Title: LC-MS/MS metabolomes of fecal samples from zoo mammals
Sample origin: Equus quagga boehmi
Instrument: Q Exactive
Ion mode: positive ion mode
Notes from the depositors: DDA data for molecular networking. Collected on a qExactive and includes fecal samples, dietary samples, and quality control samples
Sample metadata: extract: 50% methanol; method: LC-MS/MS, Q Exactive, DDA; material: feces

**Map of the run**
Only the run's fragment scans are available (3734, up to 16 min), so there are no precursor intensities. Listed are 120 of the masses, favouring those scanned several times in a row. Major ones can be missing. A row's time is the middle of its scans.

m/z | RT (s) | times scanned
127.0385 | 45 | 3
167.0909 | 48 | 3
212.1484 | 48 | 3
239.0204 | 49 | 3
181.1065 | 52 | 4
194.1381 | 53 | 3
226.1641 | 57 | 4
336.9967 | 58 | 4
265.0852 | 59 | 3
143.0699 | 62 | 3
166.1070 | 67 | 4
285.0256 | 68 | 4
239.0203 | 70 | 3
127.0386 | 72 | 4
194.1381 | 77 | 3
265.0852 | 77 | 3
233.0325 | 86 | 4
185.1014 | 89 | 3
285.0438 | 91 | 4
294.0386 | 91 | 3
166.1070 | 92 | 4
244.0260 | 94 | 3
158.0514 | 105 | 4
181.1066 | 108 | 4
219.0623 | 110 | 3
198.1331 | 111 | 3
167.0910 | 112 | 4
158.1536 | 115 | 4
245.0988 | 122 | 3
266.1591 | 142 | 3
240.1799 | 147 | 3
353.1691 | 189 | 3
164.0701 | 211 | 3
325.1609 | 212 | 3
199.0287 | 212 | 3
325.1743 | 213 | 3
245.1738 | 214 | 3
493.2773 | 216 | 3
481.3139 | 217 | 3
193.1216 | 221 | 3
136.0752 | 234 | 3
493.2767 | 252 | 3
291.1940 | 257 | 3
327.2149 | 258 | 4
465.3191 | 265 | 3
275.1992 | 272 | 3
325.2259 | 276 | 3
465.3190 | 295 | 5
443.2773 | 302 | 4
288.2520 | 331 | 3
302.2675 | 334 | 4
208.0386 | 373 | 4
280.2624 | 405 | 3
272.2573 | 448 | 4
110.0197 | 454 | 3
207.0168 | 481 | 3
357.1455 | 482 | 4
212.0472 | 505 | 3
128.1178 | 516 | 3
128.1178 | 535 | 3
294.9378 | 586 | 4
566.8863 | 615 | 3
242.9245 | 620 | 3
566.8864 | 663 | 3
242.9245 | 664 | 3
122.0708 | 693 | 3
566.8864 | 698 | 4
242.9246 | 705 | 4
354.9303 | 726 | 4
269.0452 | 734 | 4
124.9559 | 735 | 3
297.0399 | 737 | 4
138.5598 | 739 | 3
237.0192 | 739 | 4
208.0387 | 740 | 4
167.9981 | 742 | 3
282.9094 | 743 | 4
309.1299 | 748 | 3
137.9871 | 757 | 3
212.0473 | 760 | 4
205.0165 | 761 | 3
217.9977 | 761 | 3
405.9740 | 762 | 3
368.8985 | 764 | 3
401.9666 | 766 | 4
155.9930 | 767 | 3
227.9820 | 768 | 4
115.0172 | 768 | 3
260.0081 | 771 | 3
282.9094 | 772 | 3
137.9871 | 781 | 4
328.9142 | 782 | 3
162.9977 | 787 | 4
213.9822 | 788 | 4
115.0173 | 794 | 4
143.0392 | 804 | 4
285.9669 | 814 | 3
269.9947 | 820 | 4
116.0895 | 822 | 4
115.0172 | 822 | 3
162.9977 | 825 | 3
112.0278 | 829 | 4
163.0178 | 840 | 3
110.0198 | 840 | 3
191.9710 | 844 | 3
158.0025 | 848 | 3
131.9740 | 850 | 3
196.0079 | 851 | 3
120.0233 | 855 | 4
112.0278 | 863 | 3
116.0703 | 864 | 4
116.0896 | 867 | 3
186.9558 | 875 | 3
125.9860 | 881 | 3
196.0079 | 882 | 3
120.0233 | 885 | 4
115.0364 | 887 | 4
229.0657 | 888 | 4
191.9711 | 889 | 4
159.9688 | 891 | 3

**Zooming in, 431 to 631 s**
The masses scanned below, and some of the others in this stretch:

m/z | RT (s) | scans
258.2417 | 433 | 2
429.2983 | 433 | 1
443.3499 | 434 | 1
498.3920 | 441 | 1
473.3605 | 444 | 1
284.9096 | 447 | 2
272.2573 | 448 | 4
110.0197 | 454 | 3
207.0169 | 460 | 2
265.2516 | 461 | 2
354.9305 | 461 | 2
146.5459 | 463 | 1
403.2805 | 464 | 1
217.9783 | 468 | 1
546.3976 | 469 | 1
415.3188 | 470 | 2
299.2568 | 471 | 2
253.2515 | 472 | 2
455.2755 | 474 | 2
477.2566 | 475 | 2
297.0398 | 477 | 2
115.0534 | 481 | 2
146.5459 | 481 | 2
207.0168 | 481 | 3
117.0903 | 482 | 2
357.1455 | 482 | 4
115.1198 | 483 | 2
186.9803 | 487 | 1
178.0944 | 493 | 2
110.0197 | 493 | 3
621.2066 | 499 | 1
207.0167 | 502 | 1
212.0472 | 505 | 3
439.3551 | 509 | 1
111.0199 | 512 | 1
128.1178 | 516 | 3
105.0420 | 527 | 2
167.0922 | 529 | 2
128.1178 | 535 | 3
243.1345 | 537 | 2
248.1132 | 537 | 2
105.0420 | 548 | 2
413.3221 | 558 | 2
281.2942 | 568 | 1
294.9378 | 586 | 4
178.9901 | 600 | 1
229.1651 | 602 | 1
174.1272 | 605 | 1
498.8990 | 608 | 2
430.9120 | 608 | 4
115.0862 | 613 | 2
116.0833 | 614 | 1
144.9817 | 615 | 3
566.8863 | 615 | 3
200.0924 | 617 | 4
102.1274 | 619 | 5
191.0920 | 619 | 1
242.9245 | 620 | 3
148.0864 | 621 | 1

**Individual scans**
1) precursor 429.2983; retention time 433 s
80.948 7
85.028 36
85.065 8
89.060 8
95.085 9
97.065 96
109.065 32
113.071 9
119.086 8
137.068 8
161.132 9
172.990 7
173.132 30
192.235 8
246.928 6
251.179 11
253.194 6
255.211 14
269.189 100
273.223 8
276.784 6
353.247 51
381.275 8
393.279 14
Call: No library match. Tentative formulas, best first: C27H41O4+, score 0.82. Assuming C27H41O4+: peaks explained: 393.279 C27H37O2+, 353.247 C24H33O2+, 269.189 C19H25O+, 255.211 C19H27+, 253.194 C19H25+, 251.179 C19H23+, 173.132 C13H17+, 161.132 C12H17+, 119.086 C9H11+, 109.065 C7H9O+, 97.065 C6H9O+, 95.085 C7H11+, 85.065 C5H9O+, 85.028 C4H5O2+. Precursor loses 2 H2O to 393.279.

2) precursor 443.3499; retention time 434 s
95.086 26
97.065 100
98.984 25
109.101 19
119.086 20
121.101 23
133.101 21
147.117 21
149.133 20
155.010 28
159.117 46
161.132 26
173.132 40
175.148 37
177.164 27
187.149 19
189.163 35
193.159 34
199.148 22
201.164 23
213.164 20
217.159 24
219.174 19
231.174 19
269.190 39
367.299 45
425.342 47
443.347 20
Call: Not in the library, but it fragments like 22-Hydoxy-2-hopen-1-one (CC(C)(O)C1CCC2(C)C1CCC1(C)C2CCC2C3(C)C(=O)C=CC(C)(C)C3CCC21C) offset by +1.9793 = +O -CH2. That gives C29H46O3 ([M+H]+). The formula is firmer than the structure.
Peak assignments:
- 95.086 C7H11+
- 97.065 C6H9O+
- 109.101 C8H13+
- 119.086 C9H11+
- 121.101 C9H13+
- 133.101 C10H13+
- 147.117 C11H15+
- 149.133 C11H17+
- 159.117 C12H15+
- 161.132 C12H17+
- 173.132 C13H17+
- 175.148 C13H19+
- 177.164 C13H21+
- 187.149 C14H19+
- 189.163 C14H21+
- 193.159 C13H21O+
- 199.148 C15H19+
- 201.164 C15H21+
- 213.164 C16H21+
- 217.159 C15H21O+
- 219.174 C15H23O+
- 367.299 C26H39O+ loss of C3H8O2
- 425.342 C29H45O2+ loss of H2O
- 443.347 C29H47O3+ precursor

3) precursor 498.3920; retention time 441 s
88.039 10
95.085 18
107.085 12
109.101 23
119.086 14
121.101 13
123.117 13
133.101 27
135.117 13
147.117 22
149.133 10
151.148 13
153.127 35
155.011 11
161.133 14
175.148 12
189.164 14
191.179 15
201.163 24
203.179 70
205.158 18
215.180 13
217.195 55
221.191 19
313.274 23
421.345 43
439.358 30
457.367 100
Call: Composition C32H52NO3+; not identified further. Estimated probability 0.99.
Peak assignments:
- 88.039 C3H6NO2+
- 95.085 C7H11+
- 107.085 C8H11+
- 109.101 C8H13+
- 119.086 C9H11+
- 121.101 C9H13+
- 123.117 C9H15+
- 133.101 C10H13+
- 135.117 C10H15+
- 147.117 C11H15+
- 149.133 C11H17+
- 151.148 C11H19+
- 153.127 C10H17O+
- 161.133 C12H17+
- 175.148 C13H19+
- 189.164 C14H21+
- 191.179 C14H23+
- 201.163 C15H21+
- 203.179 C15H23+
- 205.158 C14H21O+
- 215.180 C16H23+
- 217.195 C16H25+
- 221.191 C15H25O+
- 313.274 C19H37O3+
- 421.345 C30H45O+ loss of C2H7NO2
- 439.358 C30H47O2+ loss of C2H5NO
- 457.367 C30H49O3+ loss of C2H3N

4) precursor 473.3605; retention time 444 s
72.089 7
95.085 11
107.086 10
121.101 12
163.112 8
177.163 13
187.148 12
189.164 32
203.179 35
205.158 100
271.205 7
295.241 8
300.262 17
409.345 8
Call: Composition C30H49O4+; not identified further. Estimated probability 1.00. Class: Prenol lipids.
Peak assignments:
- 95.085 C7H11+
- 107.086 C8H11+
- 121.101 C9H13+
- 163.112 C11H15O+
- 177.163 C13H21+
- 187.148 C14H19+
- 189.164 C14H21+
- 203.179 C15H23+
- 205.158 C14H21O+
- 271.205 C19H27O+
- 295.241 C22H31+
- 409.345 C29H45O+ loss of CH2O2 + H2O

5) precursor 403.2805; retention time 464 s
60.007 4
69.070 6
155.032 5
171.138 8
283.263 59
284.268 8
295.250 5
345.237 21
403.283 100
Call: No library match. Formula: undetermined. Low-mass fragments fit 171.138 C10H19O2+, 69.070 C5H9+.

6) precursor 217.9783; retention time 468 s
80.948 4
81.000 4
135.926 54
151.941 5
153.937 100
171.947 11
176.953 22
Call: Likely inorganic or metal-containing ion. Estimated probability 0.80.

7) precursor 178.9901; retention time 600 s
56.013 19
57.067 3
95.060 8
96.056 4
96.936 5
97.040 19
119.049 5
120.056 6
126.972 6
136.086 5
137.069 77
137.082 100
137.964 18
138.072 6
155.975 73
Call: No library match. Formula: undetermined.

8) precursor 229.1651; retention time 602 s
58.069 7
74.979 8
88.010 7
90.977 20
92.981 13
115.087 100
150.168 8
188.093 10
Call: Composition C10H21N4O2+; not identified further. This scan alone may not settle the call. Estimated probability 0.92.
Peak assignments:
- 115.087 C5H11N2O+

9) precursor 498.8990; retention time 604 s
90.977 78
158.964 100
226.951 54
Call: Likely salt cluster ion. Estimated probability 0.96.

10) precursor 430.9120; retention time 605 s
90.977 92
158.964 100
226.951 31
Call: Likely salt cluster ion. Estimated probability 0.84.

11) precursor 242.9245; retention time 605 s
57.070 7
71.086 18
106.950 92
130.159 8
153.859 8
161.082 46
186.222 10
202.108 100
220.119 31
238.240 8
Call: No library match. Formula: undetermined.

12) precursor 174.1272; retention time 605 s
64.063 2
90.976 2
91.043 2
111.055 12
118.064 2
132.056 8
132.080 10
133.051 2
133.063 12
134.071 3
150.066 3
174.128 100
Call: Ion formula probably C12H16N+.

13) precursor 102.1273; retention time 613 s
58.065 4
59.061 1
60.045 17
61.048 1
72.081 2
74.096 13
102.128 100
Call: Composition C6H16N+; not identified further. Estimated probability 0.99.
Peak assignments:
- 58.065 C3H8N+ loss of C3H8
- 72.081 C4H10N+ loss of C2H6
- 74.096 C4H12N+ loss of C2H4
- 102.128 C6H16N+ precursor

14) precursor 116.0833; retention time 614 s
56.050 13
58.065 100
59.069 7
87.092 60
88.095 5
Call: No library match. Formula: undetermined. Low-mass fragments fit 58.065 C3H8N+, 56.050 C3H6N+.

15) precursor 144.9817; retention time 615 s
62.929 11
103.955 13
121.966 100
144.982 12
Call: Likely inorganic or metal-containing ion. Estimated probability 0.80.

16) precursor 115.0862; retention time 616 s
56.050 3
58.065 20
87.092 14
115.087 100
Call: Tentatively 1,3-Dimethyl-2-imidazolidinone, CN1CCN(C)C1=O (C5H10N2O, [M+H]+). Estimated probability 0.68.
Peak assignments:
- 56.050 C3H6N+ loss of C2H5NO
- 58.065 C3H8N+ loss of C2H3NO
- 87.092 C4H11N2+ loss of CO
- 115.087 C5H11N2O+ precursor
Possible structures for C5H10N2O [M+H]+ (probability):
- 0.68 1,3-Dimethyl-2-imidazolidinone, CN1CCN(C)C1=O
- 0.07 1-methylpiperazin-2-one, CN1CCNCC1=O
- 0.25 other

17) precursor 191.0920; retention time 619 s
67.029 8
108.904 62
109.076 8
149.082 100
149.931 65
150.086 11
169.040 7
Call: Composition C9H11N4O+; not identified further. This scan alone may not settle the call.

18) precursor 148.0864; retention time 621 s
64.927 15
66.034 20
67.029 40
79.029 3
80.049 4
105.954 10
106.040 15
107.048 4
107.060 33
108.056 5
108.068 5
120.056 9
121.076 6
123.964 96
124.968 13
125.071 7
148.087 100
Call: Ion formula probably C8H10N3+.

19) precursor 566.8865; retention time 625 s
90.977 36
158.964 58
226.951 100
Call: Likely salt cluster ion. Estimated probability 0.80.

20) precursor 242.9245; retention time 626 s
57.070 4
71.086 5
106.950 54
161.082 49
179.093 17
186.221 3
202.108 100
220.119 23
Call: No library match. Formula: undetermined.

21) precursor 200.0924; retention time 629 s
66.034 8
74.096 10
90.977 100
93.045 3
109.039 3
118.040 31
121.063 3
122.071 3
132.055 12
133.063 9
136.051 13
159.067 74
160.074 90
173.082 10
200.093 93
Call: Composition C10H10N5+; not identified further. Estimated probability 0.95.
Peak assignments:
- 66.034 C4H4N+
- 118.040 C6H4N3+ loss of C4H6N2
- 132.055 C7H6N3+ loss of C3H4N2
- 159.067 C8H7N4+ loss of C2H3N
- 160.074 C8H8N4+•
- 173.082 C9H9N4+ loss of HCN
- 200.093 C10H10N5+ precursor

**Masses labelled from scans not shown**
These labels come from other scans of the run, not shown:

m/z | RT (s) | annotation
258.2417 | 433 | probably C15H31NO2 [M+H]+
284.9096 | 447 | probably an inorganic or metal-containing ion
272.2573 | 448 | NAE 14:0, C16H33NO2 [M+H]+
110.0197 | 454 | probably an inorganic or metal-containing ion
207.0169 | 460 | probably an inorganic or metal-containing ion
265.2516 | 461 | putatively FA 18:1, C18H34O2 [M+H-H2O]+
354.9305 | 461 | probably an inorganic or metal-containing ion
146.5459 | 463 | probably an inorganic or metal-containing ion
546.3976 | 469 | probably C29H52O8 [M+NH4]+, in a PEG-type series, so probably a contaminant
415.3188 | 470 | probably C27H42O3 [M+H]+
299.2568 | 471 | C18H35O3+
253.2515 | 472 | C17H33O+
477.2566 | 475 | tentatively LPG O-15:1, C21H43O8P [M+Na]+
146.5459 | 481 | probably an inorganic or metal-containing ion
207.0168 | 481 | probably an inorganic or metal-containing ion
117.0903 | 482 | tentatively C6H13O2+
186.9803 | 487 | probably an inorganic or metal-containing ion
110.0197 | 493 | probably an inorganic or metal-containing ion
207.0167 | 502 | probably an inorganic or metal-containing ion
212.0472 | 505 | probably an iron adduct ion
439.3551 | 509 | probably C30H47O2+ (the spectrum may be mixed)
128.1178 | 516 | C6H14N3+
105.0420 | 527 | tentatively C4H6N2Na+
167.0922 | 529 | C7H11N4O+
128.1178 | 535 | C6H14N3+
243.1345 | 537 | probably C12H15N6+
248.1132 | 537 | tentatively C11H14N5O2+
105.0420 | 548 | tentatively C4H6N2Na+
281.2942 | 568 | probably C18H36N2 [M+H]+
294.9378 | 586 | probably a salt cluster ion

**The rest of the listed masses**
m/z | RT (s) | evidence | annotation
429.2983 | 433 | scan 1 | no label
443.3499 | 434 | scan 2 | probably C29H46O3 [M+H]+
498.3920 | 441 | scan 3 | C32H52NO3+
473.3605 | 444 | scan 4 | C30H49O4+
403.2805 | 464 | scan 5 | no label
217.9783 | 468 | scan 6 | probably an inorganic or metal-containing ion
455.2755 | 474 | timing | probably [M+H]+ of the molecule that gives 477.2566 (tentatively LPG O-15:1)
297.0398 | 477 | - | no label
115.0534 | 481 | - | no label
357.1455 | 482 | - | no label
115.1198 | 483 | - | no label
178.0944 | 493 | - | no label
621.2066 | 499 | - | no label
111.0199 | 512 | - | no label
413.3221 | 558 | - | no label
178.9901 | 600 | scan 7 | no label
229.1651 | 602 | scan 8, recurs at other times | probably C10H21N4O2+ (perhaps background, or a peak's tail)
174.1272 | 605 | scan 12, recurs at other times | tentatively C12H16N+ (perhaps background, or a peak's tail)
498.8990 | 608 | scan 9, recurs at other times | probably a salt cluster ion (perhaps background, or a peak's tail)
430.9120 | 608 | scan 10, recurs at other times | probably a salt cluster ion (perhaps background, or a peak's tail)
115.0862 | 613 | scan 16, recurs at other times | tentatively 1,3-Dimethyl-2-imidazolidinone, C5H10N2O [M+H]+ (perhaps background, or a peak's tail)
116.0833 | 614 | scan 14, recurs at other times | no label (perhaps background, or a peak's tail)
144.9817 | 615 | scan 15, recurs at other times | probably an inorganic or metal-containing ion (perhaps background, or a peak's tail)
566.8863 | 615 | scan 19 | probably a salt cluster ion
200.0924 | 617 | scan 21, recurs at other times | C10H10N5+ (perhaps background, or a peak's tail)
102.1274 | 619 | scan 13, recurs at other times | C6H16N+ (perhaps background, or a peak's tail)
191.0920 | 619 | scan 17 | probably C9H11N4O+
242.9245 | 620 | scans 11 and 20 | no label
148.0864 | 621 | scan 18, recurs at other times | tentatively C8H10N3+ (perhaps background, or a peak's tail)

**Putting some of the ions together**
- At 475 s, 2 masses probably come from one molecule, tentatively LPG O-15:1 (C21H43O8P): 477.2566 [M+Na]+ and 455.2755 [M+H]+.